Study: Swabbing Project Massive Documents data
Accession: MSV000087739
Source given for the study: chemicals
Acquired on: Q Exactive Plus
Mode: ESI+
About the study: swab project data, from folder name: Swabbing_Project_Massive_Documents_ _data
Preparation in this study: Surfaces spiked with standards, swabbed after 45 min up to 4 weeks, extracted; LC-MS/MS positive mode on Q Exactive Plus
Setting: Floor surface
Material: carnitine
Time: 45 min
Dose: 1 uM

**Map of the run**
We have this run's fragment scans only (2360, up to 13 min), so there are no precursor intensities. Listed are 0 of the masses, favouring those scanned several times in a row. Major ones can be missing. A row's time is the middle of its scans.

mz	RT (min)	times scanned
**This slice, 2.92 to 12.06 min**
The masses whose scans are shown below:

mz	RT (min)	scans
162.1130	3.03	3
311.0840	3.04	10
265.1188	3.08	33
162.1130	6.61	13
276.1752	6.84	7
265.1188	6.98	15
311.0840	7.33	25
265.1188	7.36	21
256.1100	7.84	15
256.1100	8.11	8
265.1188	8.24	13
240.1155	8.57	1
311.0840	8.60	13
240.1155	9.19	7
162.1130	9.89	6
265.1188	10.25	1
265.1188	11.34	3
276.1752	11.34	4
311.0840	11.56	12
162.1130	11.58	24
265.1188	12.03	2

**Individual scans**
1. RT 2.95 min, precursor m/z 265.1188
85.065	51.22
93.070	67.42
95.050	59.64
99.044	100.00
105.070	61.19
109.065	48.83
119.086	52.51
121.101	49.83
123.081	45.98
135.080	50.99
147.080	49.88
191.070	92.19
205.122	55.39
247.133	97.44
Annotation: [M+H]+ of C13H16N2O4, probably Phenylacetylglutamine, NC(=O)CCC(NC(=O)Cc1ccccc1)C(=O)O. Confidence 0.75. Class: Carboxylic acids and derivatives. This scan alone may not settle the call.
Possible structures for C13H16N2O4 [M+H]+ (probability):
  Phenylacetylglutamine, NC(=O)CCC(NC(=O)Cc1ccccc1)C(=O)O, p=0.75
  none of these, p=0.25
Peak formulas, by exact mass:
  85.065 C5H9O+
  93.070 C7H9+
  95.050 C6H7O+
  99.044 C5H7O2+
  105.070 C8H9+
  109.065 C7H9O+
  119.086 C9H11+
  121.101 C9H13+
  135.080 C9H11O+
  147.080 C10H11O+
  191.070 C11H11O3+ (loss of C2H6N2O)

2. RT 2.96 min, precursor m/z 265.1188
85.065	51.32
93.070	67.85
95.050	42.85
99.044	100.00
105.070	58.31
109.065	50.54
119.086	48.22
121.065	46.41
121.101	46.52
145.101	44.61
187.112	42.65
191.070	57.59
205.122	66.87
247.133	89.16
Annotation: [M+H]+ of C13H16N2O4, probably Phenylacetylglutamine, NC(=O)CCC(NC(=O)Cc1ccccc1)C(=O)O. Confidence 0.75. Class: Carboxylic acids and derivatives. This scan alone may not settle the call.
Possible structures for C13H16N2O4 [M+H]+ (probability):
  Phenylacetylglutamine, NC(=O)CCC(NC(=O)Cc1ccccc1)C(=O)O, p=0.75
  none of these, p=0.25
Peak formulas, by exact mass:
  85.065 C5H9O+
  93.070 C7H9+
  95.050 C6H7O+
  99.044 C5H7O2+
  105.070 C8H9+
  109.065 C7H9O+
  119.086 C9H11+
  121.065 C8H9O+
  121.101 C9H13+
  145.101 C11H13+
  191.070 C11H11O3+ (loss of C2H6N2O)

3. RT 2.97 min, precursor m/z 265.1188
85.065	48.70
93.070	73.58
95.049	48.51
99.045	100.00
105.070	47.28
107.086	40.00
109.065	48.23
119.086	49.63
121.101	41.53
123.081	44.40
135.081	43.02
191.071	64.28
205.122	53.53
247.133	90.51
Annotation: [M+H]+ of C13H16N2O4, probably Phenylacetylglutamine, NC(=O)CCC(NC(=O)Cc1ccccc1)C(=O)O. Confidence 0.75. Class: Carboxylic acids and derivatives. This scan alone may not settle the call.
Possible structures for C13H16N2O4 [M+H]+ (probability):
  Phenylacetylglutamine, NC(=O)CCC(NC(=O)Cc1ccccc1)C(=O)O, p=0.75
  none of these, p=0.25
Peak formulas, by exact mass:
  85.065 C5H9O+
  93.070 C7H9+
  95.049 C6H7O+
  99.045 C5H7O2+
  105.070 C8H9+
  107.086 C8H11+
  109.065 C7H9O+
  119.086 C9H11+
  121.101 C9H13+
  135.081 C9H11O+
  191.071 C11H11O3+ (loss of C2H6N2O)

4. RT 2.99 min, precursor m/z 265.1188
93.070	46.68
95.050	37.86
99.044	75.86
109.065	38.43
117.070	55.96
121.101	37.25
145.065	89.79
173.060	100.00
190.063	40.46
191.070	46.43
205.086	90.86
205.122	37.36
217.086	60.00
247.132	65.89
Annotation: Best ion formula, uncertain: C13H17N2O4+. Confidence 0.60.
Peak formulas, by exact mass:
  93.070 C7H9+
  95.050 C6H7O+
  99.044 C5H7O2+
  109.065 C7H9O+
  117.070 C9H9+
  121.101 C9H13+
  145.065 C10H9O+
  173.060 C11H9O2+ (loss of C2H8N2O2)
  190.063 C11H10O3+•
  191.070 C11H11O3+ (loss of C2H6N2O)
  205.086 C12H13O3+ (loss of CH4N2O)

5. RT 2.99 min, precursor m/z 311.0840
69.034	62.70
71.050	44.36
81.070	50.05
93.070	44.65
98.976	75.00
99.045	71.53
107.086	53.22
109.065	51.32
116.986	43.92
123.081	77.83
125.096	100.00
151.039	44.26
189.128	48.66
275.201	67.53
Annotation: By mass alone: 107.086 C8H11+, 93.070 C7H9+, 81.070 C6H9+, 71.050 C4H7O+, 69.034 C4H5O+.

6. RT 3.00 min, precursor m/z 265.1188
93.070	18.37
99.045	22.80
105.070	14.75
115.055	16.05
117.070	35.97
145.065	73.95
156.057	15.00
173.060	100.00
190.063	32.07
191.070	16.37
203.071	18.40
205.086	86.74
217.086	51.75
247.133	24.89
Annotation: Best ion formula, uncertain: C13H17N2O4+. Confidence 0.60.
Peak formulas, by exact mass:
  93.070 C7H9+
  99.045 C5H7O2+
  105.070 C8H9+
  115.055 C9H7+
  117.070 C9H9+
  145.065 C10H9O+
  156.057 C11H8O+•
  173.060 C11H9O2+ (loss of C2H8N2O2)
  190.063 C11H10O3+•
  191.070 C11H11O3+ (loss of C2H6N2O)
  203.071 C12H11O3+ (loss of CH6N2O)
  205.086 C12H13O3+ (loss of CH4N2O)

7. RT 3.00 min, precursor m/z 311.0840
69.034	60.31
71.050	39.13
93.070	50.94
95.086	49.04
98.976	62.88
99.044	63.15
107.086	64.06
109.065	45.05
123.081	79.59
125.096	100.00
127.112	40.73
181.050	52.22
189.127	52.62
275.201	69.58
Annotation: By mass alone: 107.086 C8H11+, 95.086 C7H11+, 93.070 C7H9+, 71.050 C4H7O+, 69.034 C4H5O+.

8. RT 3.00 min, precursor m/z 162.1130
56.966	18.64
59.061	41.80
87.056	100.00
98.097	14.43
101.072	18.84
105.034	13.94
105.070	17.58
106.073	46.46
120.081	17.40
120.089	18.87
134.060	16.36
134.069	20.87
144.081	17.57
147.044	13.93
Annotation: Best ion formula, uncertain: C7H16NO3+. Some main peaks are unassigned, so the spectrum may be mixed.

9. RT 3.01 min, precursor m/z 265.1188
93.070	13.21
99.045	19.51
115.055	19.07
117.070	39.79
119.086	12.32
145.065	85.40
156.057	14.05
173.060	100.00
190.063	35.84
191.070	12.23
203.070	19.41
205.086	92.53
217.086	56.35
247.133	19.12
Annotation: Likely formula C13H16N2O4 ([M+H]+, ion C13H17N2O4+). Confidence 0.74.
Peak formulas, by exact mass:
  93.070 C7H9+
  99.045 C5H7O2+
  115.055 C9H7+
  117.070 C9H9+
  119.086 C9H11+
  145.065 C10H9O+
  156.057 C11H8O+•
  173.060 C11H9O2+ (loss of C2H8N2O2)
  190.063 C11H10O3+•
  191.070 C11H11O3+ (loss of C2H6N2O)
  203.070 C12H11O3+ (loss of CH6N2O)
  205.086 C12H13O3+ (loss of CH4N2O)

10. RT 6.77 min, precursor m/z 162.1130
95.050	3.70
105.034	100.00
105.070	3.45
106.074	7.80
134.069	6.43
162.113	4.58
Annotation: Best ion formula, uncertain: C7H16NO3+. Some main peaks are unassigned, so the spectrum may be mixed.

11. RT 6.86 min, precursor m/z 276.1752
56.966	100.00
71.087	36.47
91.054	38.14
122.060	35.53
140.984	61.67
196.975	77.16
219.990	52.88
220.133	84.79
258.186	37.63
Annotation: Best ion formula, uncertain: C20H22N+. This scan alone may not settle the call.

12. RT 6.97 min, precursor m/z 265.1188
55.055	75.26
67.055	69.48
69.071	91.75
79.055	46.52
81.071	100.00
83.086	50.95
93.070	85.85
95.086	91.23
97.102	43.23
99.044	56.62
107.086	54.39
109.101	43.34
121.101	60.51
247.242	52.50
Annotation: Ion formula C13H17N2O4+; adduct and structure open. This scan alone may not settle the call. Confidence 0.93.
Peak formulas, by exact mass:
  55.055 C4H7+
  67.055 C5H7+
  69.071 C5H9+
  79.055 C6H7+
  81.071 C6H9+
  83.086 C6H11+
  93.070 C7H9+
  95.086 C7H11+
  97.102 C7H13+
  99.044 C5H7O2+
  107.086 C8H11+
  109.101 C8H13+
  121.101 C9H13+

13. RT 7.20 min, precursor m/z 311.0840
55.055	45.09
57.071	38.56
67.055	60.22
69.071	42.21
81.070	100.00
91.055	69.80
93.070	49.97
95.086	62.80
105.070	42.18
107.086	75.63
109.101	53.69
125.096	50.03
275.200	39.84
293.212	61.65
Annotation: Formula candidates: C19H16ClO2+ 0.40; C18H16O3P+ 0.39. By mass alone: 109.101 C8H13+, 107.086 C8H11+, 105.070 C8H9+, 95.086 C7H11+, 93.070 C7H9+, 91.055 C7H7+, 81.070 C6H9+, 69.071 C5H9+, 67.055 C5H7+, 57.071 C4H9+, 55.055 C4H7+.

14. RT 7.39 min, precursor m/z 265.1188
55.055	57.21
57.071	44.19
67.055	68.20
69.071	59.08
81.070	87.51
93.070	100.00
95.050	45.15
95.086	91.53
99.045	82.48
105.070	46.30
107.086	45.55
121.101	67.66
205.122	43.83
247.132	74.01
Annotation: Likely formula C13H16N2O4 ([M+H]+, ion C13H17N2O4+). This scan alone may not settle the call. Confidence 0.73.
Possible structures for C13H16N2O4 [M+H]+ (probability):
  Phenylacetylglutamine, NC(=O)CCC(NC(=O)Cc1ccccc1)C(=O)O, p=0.23
  none of these, p=0.77
Peak formulas, by exact mass:
  55.055 C4H7+
  57.071 C4H9+
  67.055 C5H7+
  69.071 C5H9+
  81.070 C6H9+
  93.070 C7H9+
  95.050 C6H7O+
  95.086 C7H11+
  99.045 C5H7O2+
  105.070 C8H9+
  107.086 C8H11+
  121.101 C9H13+

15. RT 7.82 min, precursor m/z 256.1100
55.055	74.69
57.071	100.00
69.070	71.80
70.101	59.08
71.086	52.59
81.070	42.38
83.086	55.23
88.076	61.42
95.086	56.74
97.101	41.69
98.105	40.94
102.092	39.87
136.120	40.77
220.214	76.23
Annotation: Likely formula C13H18ClNO2 ([M+H]+, ion C13H19ClNO2+). This scan alone may not settle the call. Confidence 0.73.
Peak formulas, by exact mass:
  55.055 C4H7+
  57.071 C4H9+
  69.070 C5H9+
  71.086 C5H11+
  81.070 C6H9+
  83.086 C6H11+
  88.076 C4H10NO+
  95.086 C7H11+
  97.101 C7H13+
  102.092 C5H12NO+

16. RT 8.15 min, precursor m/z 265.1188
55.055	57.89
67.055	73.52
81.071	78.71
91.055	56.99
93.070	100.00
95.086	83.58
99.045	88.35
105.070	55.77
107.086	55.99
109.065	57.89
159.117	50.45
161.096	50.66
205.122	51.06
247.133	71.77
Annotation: [M+H]+ of C13H16N2O4, probably Phenylacetylglutamine, NC(=O)CCC(NC(=O)Cc1ccccc1)C(=O)O. Confidence 0.75. Class: Carboxylic acids and derivatives. This scan alone may not settle the call.
Possible structures for C13H16N2O4 [M+H]+ (probability):
  Phenylacetylglutamine, NC(=O)CCC(NC(=O)Cc1ccccc1)C(=O)O, p=0.75
  none of these, p=0.25
Peak formulas, by exact mass:
  55.055 C4H7+
  67.055 C5H7+
  81.071 C6H9+
  91.055 C7H7+ benzyl/tropylium
  93.070 C7H9+
  95.086 C7H11+
  99.045 C5H7O2+
  105.070 C8H9+
  107.086 C8H11+
  109.065 C7H9O+
  159.117 C12H15+
  161.096 C11H13O+

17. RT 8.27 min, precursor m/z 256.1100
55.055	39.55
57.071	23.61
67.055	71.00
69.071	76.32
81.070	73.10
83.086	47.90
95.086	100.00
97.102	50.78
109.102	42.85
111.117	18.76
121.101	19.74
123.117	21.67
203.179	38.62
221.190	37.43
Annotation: Best ion formula, uncertain: C13H19ClNO2+. This scan alone may not settle the call. Confidence 0.73.
Peak formulas, by exact mass:
  55.055 C4H7+
  57.071 C4H9+
  67.055 C5H7+
  69.071 C5H9+
  81.070 C6H9+
  83.086 C6H11+
  95.086 C7H11+
  97.102 C7H13+
  109.102 C8H13+
  111.117 C8H15+
  121.101 C9H13+
  123.117 C9H15+

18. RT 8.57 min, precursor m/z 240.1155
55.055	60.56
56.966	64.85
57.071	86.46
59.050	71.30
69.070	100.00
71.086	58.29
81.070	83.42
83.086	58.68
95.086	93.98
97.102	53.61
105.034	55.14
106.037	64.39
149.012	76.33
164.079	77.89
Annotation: Best ion formula, uncertain: C13H19ClNO+. This scan alone may not settle the call. Confidence 0.74.
Peak formulas, by exact mass:
  55.055 C4H7+
  57.071 C4H9+
  59.050 C3H7O+
  69.070 C5H9+
  71.086 C5H11+
  81.070 C6H9+
  83.086 C6H11+
  95.086 C7H11+
  97.102 C7H13+
  105.034 C7H5O+

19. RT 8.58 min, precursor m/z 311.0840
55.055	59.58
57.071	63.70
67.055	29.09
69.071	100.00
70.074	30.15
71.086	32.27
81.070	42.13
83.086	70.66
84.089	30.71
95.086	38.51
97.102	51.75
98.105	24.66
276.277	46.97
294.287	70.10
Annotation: By mass alone: 97.102 C7H13+, 95.086 C7H11+, 83.086 C6H11+, 81.070 C6H9+, 71.086 C5H11+, 69.071 C5H9+, 67.055 C5H7+, 57.071 C4H9+, 55.055 C4H7+.

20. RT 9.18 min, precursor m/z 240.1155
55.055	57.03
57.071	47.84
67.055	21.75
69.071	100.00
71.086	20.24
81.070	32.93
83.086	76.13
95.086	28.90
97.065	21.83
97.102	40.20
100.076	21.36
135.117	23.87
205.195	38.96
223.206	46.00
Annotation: Best ion formula, uncertain: C13H19ClNO+. Confidence 0.53.
Peak formulas, by exact mass:
  55.055 C4H7+
  57.071 C4H9+
  67.055 C5H7+
  69.071 C5H9+
  71.086 C5H11+
  81.070 C6H9+
  83.086 C6H11+
  95.086 C7H11+
  97.065 C6H9O+
  97.102 C7H13+
  100.076 C5H10NO+
  135.117 C10H15+

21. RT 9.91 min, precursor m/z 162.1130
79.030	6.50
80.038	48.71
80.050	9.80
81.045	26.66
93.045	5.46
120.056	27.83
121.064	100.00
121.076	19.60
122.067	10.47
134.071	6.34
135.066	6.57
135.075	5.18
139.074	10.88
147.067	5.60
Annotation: Ion formula C7H16NO3+; adduct and structure open. This scan alone may not settle the call. Some main peaks are unassigned, so the spectrum may be mixed.

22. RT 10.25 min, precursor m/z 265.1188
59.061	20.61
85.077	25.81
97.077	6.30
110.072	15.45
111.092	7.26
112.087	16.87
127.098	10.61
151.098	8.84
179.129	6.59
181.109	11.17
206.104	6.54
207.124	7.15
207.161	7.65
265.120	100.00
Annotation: By mass alone: 111.092 C6H11N2+, 97.077 C5H9N2+, 85.077 C4H9N2+, 59.061 C2H7N2+.

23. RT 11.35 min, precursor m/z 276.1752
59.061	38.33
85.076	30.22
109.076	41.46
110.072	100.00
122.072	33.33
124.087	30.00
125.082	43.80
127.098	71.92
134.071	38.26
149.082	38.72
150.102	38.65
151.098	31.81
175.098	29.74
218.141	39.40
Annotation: By mass alone: 85.076 C4H9N2+, 59.061 C2H7N2+.

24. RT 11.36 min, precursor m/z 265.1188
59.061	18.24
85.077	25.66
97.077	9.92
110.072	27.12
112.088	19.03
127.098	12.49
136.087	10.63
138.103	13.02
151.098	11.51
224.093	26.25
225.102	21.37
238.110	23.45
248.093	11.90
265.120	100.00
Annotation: Best ion formula, uncertain: C13H17N2O4+. This scan alone may not settle the call. Confidence 0.77.
Peak formulas, by exact mass:
  59.061 C2H7N2+
  85.077 C4H9N2+
  97.077 C5H9N2+
  136.087 C9H12O+•
  224.093 C11H14NO4+ (loss of C2H3N)
  248.093 C13H14NO4+ (loss of NH3)
  265.120 C13H17N2O4+ precursor

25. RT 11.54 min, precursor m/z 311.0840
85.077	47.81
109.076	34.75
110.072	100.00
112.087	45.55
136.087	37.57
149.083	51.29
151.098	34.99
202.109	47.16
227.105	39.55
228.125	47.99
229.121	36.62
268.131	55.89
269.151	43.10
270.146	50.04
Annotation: By mass alone: 109.076 C6H9N2+, 85.077 C4H9N2+.

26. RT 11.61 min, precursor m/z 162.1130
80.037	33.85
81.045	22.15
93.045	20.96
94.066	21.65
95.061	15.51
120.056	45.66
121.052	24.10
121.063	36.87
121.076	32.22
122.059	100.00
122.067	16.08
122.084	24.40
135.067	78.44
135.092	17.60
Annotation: Best ion formula, uncertain: C7H16NO3+. The call may need more than this one scan. Some main peaks are unassigned, so the spectrum may be mixed.

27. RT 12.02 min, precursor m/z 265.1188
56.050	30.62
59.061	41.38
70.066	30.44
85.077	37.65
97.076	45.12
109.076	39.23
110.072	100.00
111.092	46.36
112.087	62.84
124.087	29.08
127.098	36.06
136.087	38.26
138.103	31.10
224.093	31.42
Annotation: Best ion formula, uncertain: C13H17N2O4+. This scan alone may not settle the call. Confidence 0.85.
Peak formulas, by exact mass:
  56.050 C3H6N+
  59.061 C2H7N2+
  70.066 C4H8N+
  85.077 C4H9N2+
  97.076 C5H9N2+
  109.076 C6H9N2+
  111.092 C6H11N2+
  224.093 C11H14NO4+ (loss of C2H3N)

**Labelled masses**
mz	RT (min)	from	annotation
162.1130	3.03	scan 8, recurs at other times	tentatively C7H16NO3+ (the spectrum may be mixed) (perhaps background, or a peak's tail)
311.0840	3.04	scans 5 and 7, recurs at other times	no label (perhaps background, or a peak's tail)
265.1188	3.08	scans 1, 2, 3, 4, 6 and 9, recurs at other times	likely Phenylacetylglutamine, C13H16N2O4 [M+H]+ (perhaps background, or a peak's tail)
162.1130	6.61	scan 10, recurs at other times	tentatively C7H16NO3+ (the spectrum may be mixed) (perhaps background, or a peak's tail)
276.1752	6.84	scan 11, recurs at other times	tentatively C20H22N+ (perhaps background, or a peak's tail)
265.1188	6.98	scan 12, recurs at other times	probably C13H17N2O4+ (perhaps background, or a peak's tail)
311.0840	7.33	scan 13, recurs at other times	no label (perhaps background, or a peak's tail)
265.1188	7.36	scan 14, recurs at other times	probably C13H16N2O4 [M+H]+ (perhaps background, or a peak's tail)
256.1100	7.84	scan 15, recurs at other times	probably C13H18ClNO2 [M+H]+ (perhaps background, or a peak's tail)
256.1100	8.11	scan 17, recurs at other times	tentatively C13H19ClNO2+ (perhaps background, or a peak's tail)
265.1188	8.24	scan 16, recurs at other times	likely Phenylacetylglutamine, C13H16N2O4 [M+H]+ (perhaps background, or a peak's tail)
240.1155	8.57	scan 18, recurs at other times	tentatively C13H19ClNO+ (perhaps background, or a peak's tail)
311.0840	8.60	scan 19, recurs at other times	no label (perhaps background, or a peak's tail)
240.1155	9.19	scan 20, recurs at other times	tentatively C13H19ClNO+ (perhaps background, or a peak's tail)
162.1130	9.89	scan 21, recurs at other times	probably C7H16NO3+ (the spectrum may be mixed) (perhaps background, or a peak's tail)
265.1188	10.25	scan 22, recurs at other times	no label (perhaps background, or a peak's tail)
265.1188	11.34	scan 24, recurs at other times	tentatively C13H17N2O4+ (perhaps background, or a peak's tail)
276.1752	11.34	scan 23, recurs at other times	no label (perhaps background, or a peak's tail)
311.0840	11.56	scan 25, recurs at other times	no label (perhaps background, or a peak's tail)
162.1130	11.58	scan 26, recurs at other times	tentatively C7H16NO3+ (the spectrum may be mixed) (perhaps background, or a peak's tail)
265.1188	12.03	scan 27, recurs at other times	tentatively C13H17N2O4+ (perhaps background, or a peak's tail)